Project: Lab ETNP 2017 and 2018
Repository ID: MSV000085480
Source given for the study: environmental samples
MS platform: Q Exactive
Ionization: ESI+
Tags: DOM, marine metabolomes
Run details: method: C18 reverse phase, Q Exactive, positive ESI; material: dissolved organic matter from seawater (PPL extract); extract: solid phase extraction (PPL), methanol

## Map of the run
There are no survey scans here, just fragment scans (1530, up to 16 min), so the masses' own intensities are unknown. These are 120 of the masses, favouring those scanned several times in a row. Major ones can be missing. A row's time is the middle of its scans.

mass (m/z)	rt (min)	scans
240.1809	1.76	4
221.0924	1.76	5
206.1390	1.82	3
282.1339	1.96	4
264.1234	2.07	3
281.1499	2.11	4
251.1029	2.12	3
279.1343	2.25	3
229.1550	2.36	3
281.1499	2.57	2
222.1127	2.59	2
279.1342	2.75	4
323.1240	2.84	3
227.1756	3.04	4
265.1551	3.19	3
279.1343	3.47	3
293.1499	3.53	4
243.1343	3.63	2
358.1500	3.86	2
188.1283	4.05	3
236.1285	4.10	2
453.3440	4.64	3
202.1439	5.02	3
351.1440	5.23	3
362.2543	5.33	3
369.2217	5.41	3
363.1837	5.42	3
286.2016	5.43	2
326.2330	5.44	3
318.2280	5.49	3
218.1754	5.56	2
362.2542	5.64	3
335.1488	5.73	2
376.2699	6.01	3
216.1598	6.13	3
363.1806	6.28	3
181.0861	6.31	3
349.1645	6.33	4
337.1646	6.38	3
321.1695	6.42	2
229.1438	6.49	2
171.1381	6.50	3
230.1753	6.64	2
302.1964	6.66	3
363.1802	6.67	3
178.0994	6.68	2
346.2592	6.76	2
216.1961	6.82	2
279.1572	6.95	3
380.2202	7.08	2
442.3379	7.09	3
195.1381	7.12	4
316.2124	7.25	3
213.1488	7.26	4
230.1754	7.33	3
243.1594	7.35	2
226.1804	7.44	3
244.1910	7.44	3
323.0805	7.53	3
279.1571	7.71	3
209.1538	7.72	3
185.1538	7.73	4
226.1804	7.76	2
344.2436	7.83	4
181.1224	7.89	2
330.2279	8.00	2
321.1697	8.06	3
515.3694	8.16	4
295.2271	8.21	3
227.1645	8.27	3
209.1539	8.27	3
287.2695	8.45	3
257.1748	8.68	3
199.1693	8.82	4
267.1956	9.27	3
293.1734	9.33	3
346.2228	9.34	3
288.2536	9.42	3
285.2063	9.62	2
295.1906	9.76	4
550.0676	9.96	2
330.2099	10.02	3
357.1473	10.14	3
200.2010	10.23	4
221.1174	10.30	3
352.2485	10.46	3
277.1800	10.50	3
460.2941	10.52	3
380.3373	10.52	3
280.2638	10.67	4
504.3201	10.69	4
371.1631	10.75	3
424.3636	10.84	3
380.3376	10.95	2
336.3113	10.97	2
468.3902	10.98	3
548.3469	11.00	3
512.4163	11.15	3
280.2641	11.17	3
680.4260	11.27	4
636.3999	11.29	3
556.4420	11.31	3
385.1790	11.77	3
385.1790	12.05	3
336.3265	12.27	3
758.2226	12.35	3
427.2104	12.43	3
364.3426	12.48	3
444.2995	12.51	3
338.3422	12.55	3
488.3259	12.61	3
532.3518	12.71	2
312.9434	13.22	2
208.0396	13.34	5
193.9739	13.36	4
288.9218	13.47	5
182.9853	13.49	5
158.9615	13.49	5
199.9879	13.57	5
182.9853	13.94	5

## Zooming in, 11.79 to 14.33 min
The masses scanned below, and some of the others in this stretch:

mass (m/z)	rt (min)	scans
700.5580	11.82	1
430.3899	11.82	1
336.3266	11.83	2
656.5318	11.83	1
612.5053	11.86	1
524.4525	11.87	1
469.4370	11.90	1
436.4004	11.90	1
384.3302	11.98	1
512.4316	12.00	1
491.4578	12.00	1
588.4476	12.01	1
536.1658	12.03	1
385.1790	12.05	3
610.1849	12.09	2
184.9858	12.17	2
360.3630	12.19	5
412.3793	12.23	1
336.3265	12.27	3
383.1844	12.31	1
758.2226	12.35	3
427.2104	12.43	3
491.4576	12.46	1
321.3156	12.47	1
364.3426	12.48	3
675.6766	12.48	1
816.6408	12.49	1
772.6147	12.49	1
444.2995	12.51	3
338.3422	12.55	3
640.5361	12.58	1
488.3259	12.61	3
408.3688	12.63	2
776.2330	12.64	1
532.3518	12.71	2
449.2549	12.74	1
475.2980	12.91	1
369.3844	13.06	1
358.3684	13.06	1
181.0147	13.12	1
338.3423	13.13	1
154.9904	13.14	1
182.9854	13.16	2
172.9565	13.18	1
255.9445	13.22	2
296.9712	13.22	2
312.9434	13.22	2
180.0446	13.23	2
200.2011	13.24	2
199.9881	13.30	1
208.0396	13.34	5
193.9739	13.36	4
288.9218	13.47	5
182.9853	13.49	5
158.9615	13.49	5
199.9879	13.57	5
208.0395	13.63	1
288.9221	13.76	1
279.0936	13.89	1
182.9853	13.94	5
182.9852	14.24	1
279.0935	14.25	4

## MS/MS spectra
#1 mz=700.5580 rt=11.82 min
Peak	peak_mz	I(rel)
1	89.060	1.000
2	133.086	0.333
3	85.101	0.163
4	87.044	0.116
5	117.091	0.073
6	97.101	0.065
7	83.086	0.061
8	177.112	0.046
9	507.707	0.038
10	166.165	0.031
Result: Ion C36H78NO11+, likely [M+NH4]+ of C36H74O11; structure open. Class: Organooxygen compounds.
Peak assignments:
  m/z 177.112 C8H17O4+
  m/z 133.086 C6H13O3+
  m/z 117.091 C6H13O2+
  m/z 97.101 C7H13+
  m/z 89.060 C4H9O2+
  m/z 87.044 C4H7O2+
  m/z 85.101 C6H13+
  m/z 83.086 C6H11+
Possible structures for C36H74O11 [M+NH4]+ (probability):
  CCCCCCCCCCCCCCCCOCCOCCOCCOCCOCCOCCOCCOCCOCCOCCO, p=50%
  other, p=50%

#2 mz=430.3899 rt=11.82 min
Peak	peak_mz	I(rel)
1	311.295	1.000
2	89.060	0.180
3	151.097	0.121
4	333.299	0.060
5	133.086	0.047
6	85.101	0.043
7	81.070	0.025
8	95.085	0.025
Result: Precursor ion composition C25H52NO4+; no structure assigned.
Peak assignments:
  m/z 333.299 C19H41O4+ (C6H11N lost)
  m/z 311.295 C20H39O2+
  m/z 151.097 C6H15O4+
  m/z 85.101 C6H13+

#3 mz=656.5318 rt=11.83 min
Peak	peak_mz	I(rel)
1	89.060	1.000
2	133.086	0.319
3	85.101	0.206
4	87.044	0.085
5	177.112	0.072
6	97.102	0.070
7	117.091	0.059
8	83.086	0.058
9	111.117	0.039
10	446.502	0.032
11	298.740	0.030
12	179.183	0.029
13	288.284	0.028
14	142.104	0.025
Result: [M+NH4]+ of C34H70O10; a weak lead is CCCCCCCCCCCCCCCCOCCOCCOCCOCCOCCOCCOCCOCCOCCO or something close to it. Class: Organooxygen compounds.
Peak assignments:
  m/z 117.091 C6H13O2+
  m/z 97.102 C7H13+
  m/z 87.044 C4H7O2+
  m/z 85.101 C6H13+
  m/z 83.086 C6H11+

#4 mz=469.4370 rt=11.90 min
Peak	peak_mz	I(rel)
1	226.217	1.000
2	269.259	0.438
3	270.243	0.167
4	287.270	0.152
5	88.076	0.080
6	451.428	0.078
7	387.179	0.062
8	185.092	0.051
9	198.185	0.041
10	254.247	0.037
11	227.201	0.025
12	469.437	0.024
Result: Likely N-[2-[dodecanoyl(2-hydroxyethyl)amino]ethyl]dodecanamide, CCCCCCCCCCCC(=O)NCCN(CCO)C(=O)CCCCCCCCCCC or a close isomer (C28H56N2O3, [M+H]+). Class: Fatty Acyls.
Peak assignments:
  m/z 469.437 C28H57N2O3+ precursor
  m/z 451.428 C28H55N2O2+ (H2O lost)
  m/z 287.270 C16H35N2O2+
  m/z 270.243 C16H32NO2+
  m/z 269.259 C16H33N2O+
  m/z 226.217 C14H28NO+
  m/z 198.185 C12H24NO+
  m/z 88.076 C4H10NO+

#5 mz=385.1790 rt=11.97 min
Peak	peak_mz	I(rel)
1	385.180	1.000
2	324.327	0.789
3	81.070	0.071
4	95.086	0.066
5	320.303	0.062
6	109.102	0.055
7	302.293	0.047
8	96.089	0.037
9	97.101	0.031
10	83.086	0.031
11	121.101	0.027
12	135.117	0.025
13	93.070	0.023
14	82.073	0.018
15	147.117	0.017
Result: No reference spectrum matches. No formula scored well. Fragments with one fitting formula: 109.102 C8H13+, 95.086 C7H11+, 81.070 C6H9+.

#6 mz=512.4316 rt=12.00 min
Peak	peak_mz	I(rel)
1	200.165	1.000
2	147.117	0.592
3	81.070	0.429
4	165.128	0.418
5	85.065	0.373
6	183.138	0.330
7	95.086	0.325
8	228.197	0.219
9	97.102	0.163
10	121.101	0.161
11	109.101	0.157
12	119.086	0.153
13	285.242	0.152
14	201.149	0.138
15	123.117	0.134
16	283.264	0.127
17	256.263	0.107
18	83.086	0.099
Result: Composition C30H58NO5+; not identified further.
Peak assignments:
  m/z 285.242 C17H33O3+
  m/z 283.264 C18H35O2+
  m/z 256.263 C16H34NO+
  m/z 228.197 C13H26NO2+
  m/z 201.149 C11H21O3+
  m/z 200.165 C11H22NO2+
  m/z 183.138 C11H19O2+
  m/z 165.128 C11H17O+
  m/z 147.117 C11H15+
  m/z 123.117 C9H15+
  m/z 119.086 C9H11+
  m/z 109.101 C8H13+
  m/z 97.102 C7H13+
  m/z 95.086 C7H11+
  m/z 85.065 C5H9O+
  m/z 83.086 C6H11+
  m/z 81.070 C6H9+

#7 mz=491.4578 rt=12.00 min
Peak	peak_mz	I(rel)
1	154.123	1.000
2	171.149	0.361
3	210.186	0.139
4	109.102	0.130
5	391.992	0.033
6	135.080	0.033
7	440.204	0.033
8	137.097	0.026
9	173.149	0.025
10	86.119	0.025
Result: Composition C31H59N2O2+; not identified further.
Peak assignments:
  m/z 210.186 C13H24NO+
  m/z 171.149 C9H19N2O+
  m/z 154.123 C9H16NO+
  m/z 109.102 C8H13+

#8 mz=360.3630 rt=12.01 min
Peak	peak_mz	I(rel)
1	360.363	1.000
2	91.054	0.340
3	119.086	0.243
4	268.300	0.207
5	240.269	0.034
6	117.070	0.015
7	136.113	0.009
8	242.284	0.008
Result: Composition C25H46N+; not identified further. Class: Benzene and substituted derivatives.
Peak assignments:
  m/z 360.363 C25H46N+ precursor
  m/z 268.300 C18H38N+ (C7H8 lost)
  m/z 240.269 C16H34N+
  m/z 119.086 C9H11+
  m/z 117.070 C9H9+
  m/z 91.054 C7H7+

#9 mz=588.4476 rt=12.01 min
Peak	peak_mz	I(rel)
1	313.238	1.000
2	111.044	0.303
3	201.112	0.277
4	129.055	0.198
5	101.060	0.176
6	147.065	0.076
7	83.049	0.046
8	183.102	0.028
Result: Ion C32H62NO8+, likely [M+NH4]+ of C32H58O8; structure open.
Peak assignments:
  m/z 313.238 C18H33O4+
  m/z 201.112 C10H17O4+
  m/z 147.065 C6H11O4+
  m/z 129.055 C6H9O3+
  m/z 111.044 C6H7O2+
  m/z 101.060 C5H9O2+
  m/z 83.049 C5H7O+

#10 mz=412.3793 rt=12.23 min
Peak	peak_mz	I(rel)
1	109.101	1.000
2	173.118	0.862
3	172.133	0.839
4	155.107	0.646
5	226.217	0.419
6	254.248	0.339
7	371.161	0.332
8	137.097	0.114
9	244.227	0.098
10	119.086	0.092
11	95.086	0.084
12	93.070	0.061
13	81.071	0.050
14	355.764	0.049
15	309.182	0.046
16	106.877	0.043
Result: Ion C25H50NO3+, likely [M+H]+ of C25H49NO3; structure open.
Peak assignments:
  m/z 254.248 C16H32NO+
  m/z 244.227 C14H30NO2+
  m/z 226.217 C14H28NO+
  m/z 173.118 C9H17O3+
  m/z 172.133 C9H18NO2+
  m/z 155.107 C9H15O2+
  m/z 137.097 C9H13O+
  m/z 119.086 C9H11+
  m/z 109.101 C8H13+
  m/z 95.086 C7H11+
  m/z 93.070 C7H9+
  m/z 81.071 C6H9+

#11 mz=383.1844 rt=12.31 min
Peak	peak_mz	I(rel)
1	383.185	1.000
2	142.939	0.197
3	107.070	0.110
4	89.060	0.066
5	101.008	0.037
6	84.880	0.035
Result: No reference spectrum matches. No formula scored well. Fragments with one fitting formula: 107.070 C4H11O3+, 89.060 C4H9O2+. Commonly read as 89.060 (polyethylene glycol unit), though other structures fit.

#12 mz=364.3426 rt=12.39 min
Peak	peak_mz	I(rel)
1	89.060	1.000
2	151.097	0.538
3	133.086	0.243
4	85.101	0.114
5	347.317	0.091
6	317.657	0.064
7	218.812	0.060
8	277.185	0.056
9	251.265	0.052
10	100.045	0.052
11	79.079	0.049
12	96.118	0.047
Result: [M+NH4]+ of C20H42O4; a weak lead is 2-[2-(2-tetradecoxyethoxy)ethoxy]ethanol, CCCCCCCCCCCCCCOCCOCCOCCO or something close to it. Class: Organooxygen compounds.
Peak assignments:
  m/z 347.317 C20H43O4+ (NH3 lost)
  m/z 151.097 C6H15O4+
  m/z 85.101 C6H13+

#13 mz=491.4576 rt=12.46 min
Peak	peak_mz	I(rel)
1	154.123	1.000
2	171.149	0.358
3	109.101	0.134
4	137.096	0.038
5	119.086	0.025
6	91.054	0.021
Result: Composition C31H59N2O2+; not identified further.
Peak assignments:
  m/z 171.149 C9H19N2O+
  m/z 154.123 C9H16NO+
  m/z 109.101 C8H13+

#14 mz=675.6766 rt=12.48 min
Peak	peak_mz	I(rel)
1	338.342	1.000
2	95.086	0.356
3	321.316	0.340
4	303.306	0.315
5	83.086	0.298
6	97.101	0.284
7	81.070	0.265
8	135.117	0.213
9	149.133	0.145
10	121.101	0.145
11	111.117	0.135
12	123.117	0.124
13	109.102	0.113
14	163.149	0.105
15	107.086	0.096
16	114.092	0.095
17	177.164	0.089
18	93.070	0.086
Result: Ion formula probably C44H87N2O2+.
Peak assignments:
  m/z 338.342 C22H44NO+
  m/z 321.316 C22H41O+
  m/z 303.306 C22H39+
  m/z 177.164 C13H21+
  m/z 163.149 C12H19+
  m/z 149.133 C11H17+
  m/z 135.117 C10H15+
  m/z 123.117 C9H15+
  m/z 114.092 C6H12NO+
  m/z 111.117 C8H15+
  m/z 109.102 C8H13+
  m/z 107.086 C8H11+
  m/z 97.101 C7H13+
  m/z 95.086 C7H11+
  m/z 93.070 C7H9+
  m/z 83.086 C6H11+
  m/z 81.070 C6H9+

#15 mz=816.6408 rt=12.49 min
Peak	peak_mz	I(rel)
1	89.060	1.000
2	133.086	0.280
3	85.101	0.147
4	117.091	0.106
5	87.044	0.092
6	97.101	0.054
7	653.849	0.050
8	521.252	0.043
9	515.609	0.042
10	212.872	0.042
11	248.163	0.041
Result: Ion C42H90NO13+, likely [M+NH4]+ of C42H86O13; structure open. Class: Organooxygen compounds.
Peak assignments:
  m/z 133.086 C6H13O3+
  m/z 117.091 C6H13O2+
  m/z 97.101 C7H13+
  m/z 89.060 C4H9O2+
  m/z 87.044 C4H7O2+
  m/z 85.101 C6H13+

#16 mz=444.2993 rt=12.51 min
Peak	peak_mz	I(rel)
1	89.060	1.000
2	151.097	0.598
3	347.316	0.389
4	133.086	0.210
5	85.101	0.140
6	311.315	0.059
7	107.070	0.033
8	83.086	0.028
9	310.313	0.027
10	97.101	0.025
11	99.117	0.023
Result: [M+NH4]+ of C20H42O7S; a weak lead is 2-[2-(2-tetradecoxyethoxy)ethoxy]ethyl hydrogen sulfate, CCCCCCCCCCCCCCOCCOCCOCCOS(=O)(=O)O or something close to it. Class: Organic sulfuric acids and derivatives.
Peak assignments:
  m/z 347.316 C20H43O4+ (H3NO3S lost)
  m/z 151.097 C6H15O4+
  m/z 133.086 C6H13O3+
  m/z 89.060 C4H9O2+
  m/z 85.101 C6H13+
Possible structures for C20H42O7S [M+NH4]+ (probability):
  2-[2-(2-tetradecoxyethoxy)ethoxy]ethyl hydrogen sulfate, CCCCCCCCCCCCCCOCCOCCOCCOS(=O)(=O)O, p=42%
  other, p=58%

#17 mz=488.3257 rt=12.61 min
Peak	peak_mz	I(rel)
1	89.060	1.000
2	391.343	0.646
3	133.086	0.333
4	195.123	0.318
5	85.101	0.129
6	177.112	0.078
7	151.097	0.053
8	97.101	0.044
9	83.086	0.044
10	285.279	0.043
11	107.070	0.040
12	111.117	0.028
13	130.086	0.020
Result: Ion C22H50NO8S+, likely [M+NH4]+ of C22H46O8S; structure open. Class: Organic sulfuric acids and derivatives.
Peak assignments:
  m/z 391.343 C22H47O5+ (H3NO3S lost)
  m/z 285.279 C18H37O2+
  m/z 195.123 C8H19O5+
  m/z 177.112 C8H17O4+
  m/z 151.097 C6H15O4+
  m/z 133.086 C6H13O3+
  m/z 107.070 C4H11O3+
  m/z 97.101 C7H13+
  m/z 89.060 C4H9O2+
  m/z 85.101 C6H13+
  m/z 83.086 C6H11+
Possible structures for C22H46O8S [M+NH4]+ (probability):
  CCCCCCCCCCCCCCOCCOCCOCCOCCOS(=O)(=O)O, p=58%
  other, p=42%

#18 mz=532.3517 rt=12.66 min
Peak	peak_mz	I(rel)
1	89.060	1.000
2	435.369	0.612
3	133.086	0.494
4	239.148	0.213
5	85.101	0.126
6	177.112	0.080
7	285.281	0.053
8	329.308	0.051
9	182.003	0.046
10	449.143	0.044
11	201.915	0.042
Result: Ion C24H54NO9S+, likely [M+NH4]+ of C24H50O9S; structure open. Class: Organic sulfuric acids and derivatives.
Peak assignments:
  m/z 435.369 C24H51O6+ (H3NO3S lost)
  m/z 239.148 C10H23O6+
  m/z 177.112 C8H17O4+
  m/z 133.086 C6H13O3+
  m/z 89.060 C4H9O2+
  m/z 85.101 C6H13+

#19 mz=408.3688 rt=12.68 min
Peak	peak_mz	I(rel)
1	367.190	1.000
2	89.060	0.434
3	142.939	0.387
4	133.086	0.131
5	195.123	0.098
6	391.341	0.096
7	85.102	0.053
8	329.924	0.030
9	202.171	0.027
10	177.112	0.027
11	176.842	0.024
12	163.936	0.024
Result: Ion C22H50NO5+, likely [M+NH4]+ of C22H46O5; structure open. Much of the strong signal is not assigned to this ion.

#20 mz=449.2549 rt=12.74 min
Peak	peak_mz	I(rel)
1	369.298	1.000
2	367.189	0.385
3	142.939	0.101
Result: [M+Na]+ of C20H42O7S; a weak lead is 2-[2-(2-tetradecoxyethoxy)ethoxy]ethyl hydrogen sulfate, CCCCCCCCCCCCCCOCCOCCOCCOS(=O)(=O)O or something close to it. Class: Organic sulfuric acids and derivatives. This ion alone may not settle the call.
Peak assignments:
  m/z 369.298 C20H42NaO4+ (SO3 lost)

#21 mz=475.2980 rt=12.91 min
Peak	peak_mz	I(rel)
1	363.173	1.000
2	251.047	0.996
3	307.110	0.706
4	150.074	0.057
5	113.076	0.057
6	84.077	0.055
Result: Ion C28H44O4P+, likely [M+H]+ of C28H43O4P; structure open. Class: Organic phosphoric acids and derivatives.
Peak assignments:
  m/z 363.173 C20H28O4P+
  m/z 307.110 C16H20O4P+
  m/z 251.047 C12H12O4P+
Possible structures for C28H43O4P [M+H]+ (probability):
  bis(2,4-ditert-butylphenyl) hydrogen phosphate, CC(C)(C)c1ccc(OP(=O)(O)Oc2ccc(C(C)(C)C)cc2C(C)(C)C)c(C(C)(C)C)c1, p=40%
  other, p=60%

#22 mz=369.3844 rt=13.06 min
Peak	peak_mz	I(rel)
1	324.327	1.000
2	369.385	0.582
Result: Ion C23H49N2O+, likely [M+H]+ of C23H48N2O; structure open.
Peak assignments:
  m/z 369.385 C23H49N2O+ precursor
  m/z 324.327 C21H42NO+ (C2H7N lost)
Possible structures for C23H48N2O [M+H]+ (probability):
  Stearamidopropyl dimethylamine, CCCCCCCCCCCCCCCCCC(=O)NCCCN(C)C, p=41%
  N-[3-(dimethylamino)propyl]-16-methylheptadecanamide, CC(C)CCCCCCCCCCCCCCC(=O)NCCCN(C)C, p=25%
  N-[1-(dimethylamino)propan-2-yl]octadecanamide, CCCCCCCCCCCCCCCCCC(=O)NC(C)CN(C)C, p=3%
  other, p=31%

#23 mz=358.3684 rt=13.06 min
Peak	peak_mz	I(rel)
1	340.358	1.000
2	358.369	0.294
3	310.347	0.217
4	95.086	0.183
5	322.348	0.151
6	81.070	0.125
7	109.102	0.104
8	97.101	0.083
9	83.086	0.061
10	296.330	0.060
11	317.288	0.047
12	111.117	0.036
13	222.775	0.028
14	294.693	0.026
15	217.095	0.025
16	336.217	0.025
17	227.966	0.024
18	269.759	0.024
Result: Ion C22H48NO2+, likely [M+H]+ of C22H47NO2; structure open.
Peak assignments:
  m/z 358.369 C22H48NO2+ precursor
  m/z 340.358 C22H46NO+ (H2O lost)
  m/z 322.348 C22H44N+ (2 H2O lost)
  m/z 310.347 C21H44N+ (CH4O2 lost)
  m/z 109.102 C8H13+
  m/z 97.101 C7H13+
  m/z 95.086 C7H11+
  m/z 83.086 C6H11+
  m/z 81.070 C6H9+

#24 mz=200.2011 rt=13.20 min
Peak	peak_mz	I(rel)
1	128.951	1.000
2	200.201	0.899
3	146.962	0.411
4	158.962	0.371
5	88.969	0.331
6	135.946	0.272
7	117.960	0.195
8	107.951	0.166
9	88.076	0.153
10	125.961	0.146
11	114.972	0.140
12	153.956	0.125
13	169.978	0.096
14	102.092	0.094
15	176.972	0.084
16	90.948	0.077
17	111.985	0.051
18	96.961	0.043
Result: Ion formula probably C12H26NO+. Much of the strong signal is not assigned to this ion.

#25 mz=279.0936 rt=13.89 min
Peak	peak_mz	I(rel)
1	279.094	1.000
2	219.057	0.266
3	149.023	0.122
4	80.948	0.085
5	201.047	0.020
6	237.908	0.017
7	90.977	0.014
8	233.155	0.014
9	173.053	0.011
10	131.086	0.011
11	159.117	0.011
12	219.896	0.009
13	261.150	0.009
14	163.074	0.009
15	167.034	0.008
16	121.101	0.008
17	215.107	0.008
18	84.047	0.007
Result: Composition C18H16OP+; not identified further. This scan alone may not settle the call.

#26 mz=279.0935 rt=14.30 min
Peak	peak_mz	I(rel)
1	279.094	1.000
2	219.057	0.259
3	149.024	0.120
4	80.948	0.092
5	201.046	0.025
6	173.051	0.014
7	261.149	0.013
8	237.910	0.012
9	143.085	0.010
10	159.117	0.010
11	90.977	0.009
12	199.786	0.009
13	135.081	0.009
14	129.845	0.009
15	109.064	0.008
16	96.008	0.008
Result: Ion formula probably C18H16OP+.

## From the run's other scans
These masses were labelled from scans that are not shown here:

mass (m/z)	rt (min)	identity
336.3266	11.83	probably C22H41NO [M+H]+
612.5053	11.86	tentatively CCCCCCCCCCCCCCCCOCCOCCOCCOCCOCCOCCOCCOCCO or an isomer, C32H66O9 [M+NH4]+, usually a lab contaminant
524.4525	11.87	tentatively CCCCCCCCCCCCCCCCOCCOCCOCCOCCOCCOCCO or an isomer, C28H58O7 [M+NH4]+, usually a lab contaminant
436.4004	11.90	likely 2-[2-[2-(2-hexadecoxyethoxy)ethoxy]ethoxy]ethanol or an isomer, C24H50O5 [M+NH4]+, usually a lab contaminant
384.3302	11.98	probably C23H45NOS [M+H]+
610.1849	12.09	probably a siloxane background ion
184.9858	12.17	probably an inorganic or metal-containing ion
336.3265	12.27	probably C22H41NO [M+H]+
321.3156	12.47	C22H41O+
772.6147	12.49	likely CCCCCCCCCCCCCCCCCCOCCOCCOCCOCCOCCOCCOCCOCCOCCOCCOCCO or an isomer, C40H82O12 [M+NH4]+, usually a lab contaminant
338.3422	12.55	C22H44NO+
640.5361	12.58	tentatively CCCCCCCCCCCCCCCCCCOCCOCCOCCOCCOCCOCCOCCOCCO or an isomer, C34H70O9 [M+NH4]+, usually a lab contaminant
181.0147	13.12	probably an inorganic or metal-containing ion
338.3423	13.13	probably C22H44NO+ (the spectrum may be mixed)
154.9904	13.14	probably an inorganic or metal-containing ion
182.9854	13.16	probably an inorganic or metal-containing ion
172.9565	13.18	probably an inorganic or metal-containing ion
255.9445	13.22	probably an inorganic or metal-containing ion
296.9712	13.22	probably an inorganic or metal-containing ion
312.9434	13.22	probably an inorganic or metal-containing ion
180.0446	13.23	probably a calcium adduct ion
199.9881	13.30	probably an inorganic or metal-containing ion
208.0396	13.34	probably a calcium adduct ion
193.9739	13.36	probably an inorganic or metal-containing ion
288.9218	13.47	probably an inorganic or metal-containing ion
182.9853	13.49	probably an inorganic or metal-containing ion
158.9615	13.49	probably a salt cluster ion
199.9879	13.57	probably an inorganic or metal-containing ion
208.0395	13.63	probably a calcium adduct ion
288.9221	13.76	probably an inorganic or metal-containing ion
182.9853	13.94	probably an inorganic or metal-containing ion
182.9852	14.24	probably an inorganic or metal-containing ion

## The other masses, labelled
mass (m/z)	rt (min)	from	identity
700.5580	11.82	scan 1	probably C36H74O11 [M+NH4]+, in a PEG-type series, so probably a contaminant
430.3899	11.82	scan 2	C25H52NO4+
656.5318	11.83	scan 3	tentatively CCCCCCCCCCCCCCCCOCCOCCOCCOCCOCCOCCOCCOCCOCCO or an isomer, C34H70O10 [M+NH4]+, usually a lab contaminant
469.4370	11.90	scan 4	likely N-[2-[dodecanoyl(2-hydroxyethyl)amino]ethyl]dodecanamide or an isomer, C28H56N2O3 [M+H]+, usually a lab contaminant
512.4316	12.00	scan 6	C30H58NO5+
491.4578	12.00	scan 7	C31H59N2O2+
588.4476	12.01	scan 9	probably C32H58O8 [M+NH4]+
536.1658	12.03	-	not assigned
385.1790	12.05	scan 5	not assigned
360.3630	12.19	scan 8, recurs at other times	C25H46N+ (perhaps background, or a peak's tail)
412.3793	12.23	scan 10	probably C25H49NO3 [M+H]+
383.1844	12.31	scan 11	not assigned
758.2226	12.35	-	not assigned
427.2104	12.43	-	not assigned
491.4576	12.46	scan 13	C31H59N2O2+
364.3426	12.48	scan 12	tentatively 2-[2-(2-tetradecoxyethoxy)ethoxy]ethanol or an isomer, C20H42O4 [M+NH4]+, usually a lab contaminant
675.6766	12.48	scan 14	tentatively C44H87N2O2+
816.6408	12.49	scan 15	probably C42H86O13 [M+NH4]+
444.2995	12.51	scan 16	tentatively 2-[2-(2-tetradecoxyethoxy)ethoxy]ethyl hydrogen sulfate or an isomer, C20H42O7S [M+NH4]+, usually a lab contaminant
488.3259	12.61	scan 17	probably C22H46O8S [M+NH4]+
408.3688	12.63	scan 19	probably C22H46O5 [M+NH4]+ (the spectrum may be mixed)
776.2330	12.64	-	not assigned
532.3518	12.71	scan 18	probably C24H50O9S [M+NH4]+
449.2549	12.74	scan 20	tentatively 2-[2-(2-tetradecoxyethoxy)ethoxy]ethyl hydrogen sulfate or an isomer, C20H42O7S [M+Na]+, usually a lab contaminant
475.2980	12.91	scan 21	probably C28H43O4P [M+H]+
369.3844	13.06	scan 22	probably C23H48N2O [M+H]+
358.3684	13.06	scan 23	probably C22H47NO2 [M+H]+
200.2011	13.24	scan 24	tentatively C12H26NO+ (the spectrum may be mixed)
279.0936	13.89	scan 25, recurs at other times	probably C18H16OP+ (perhaps background, or a peak's tail)
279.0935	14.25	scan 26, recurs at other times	tentatively C18H16OP+ (perhaps background, or a peak's tail)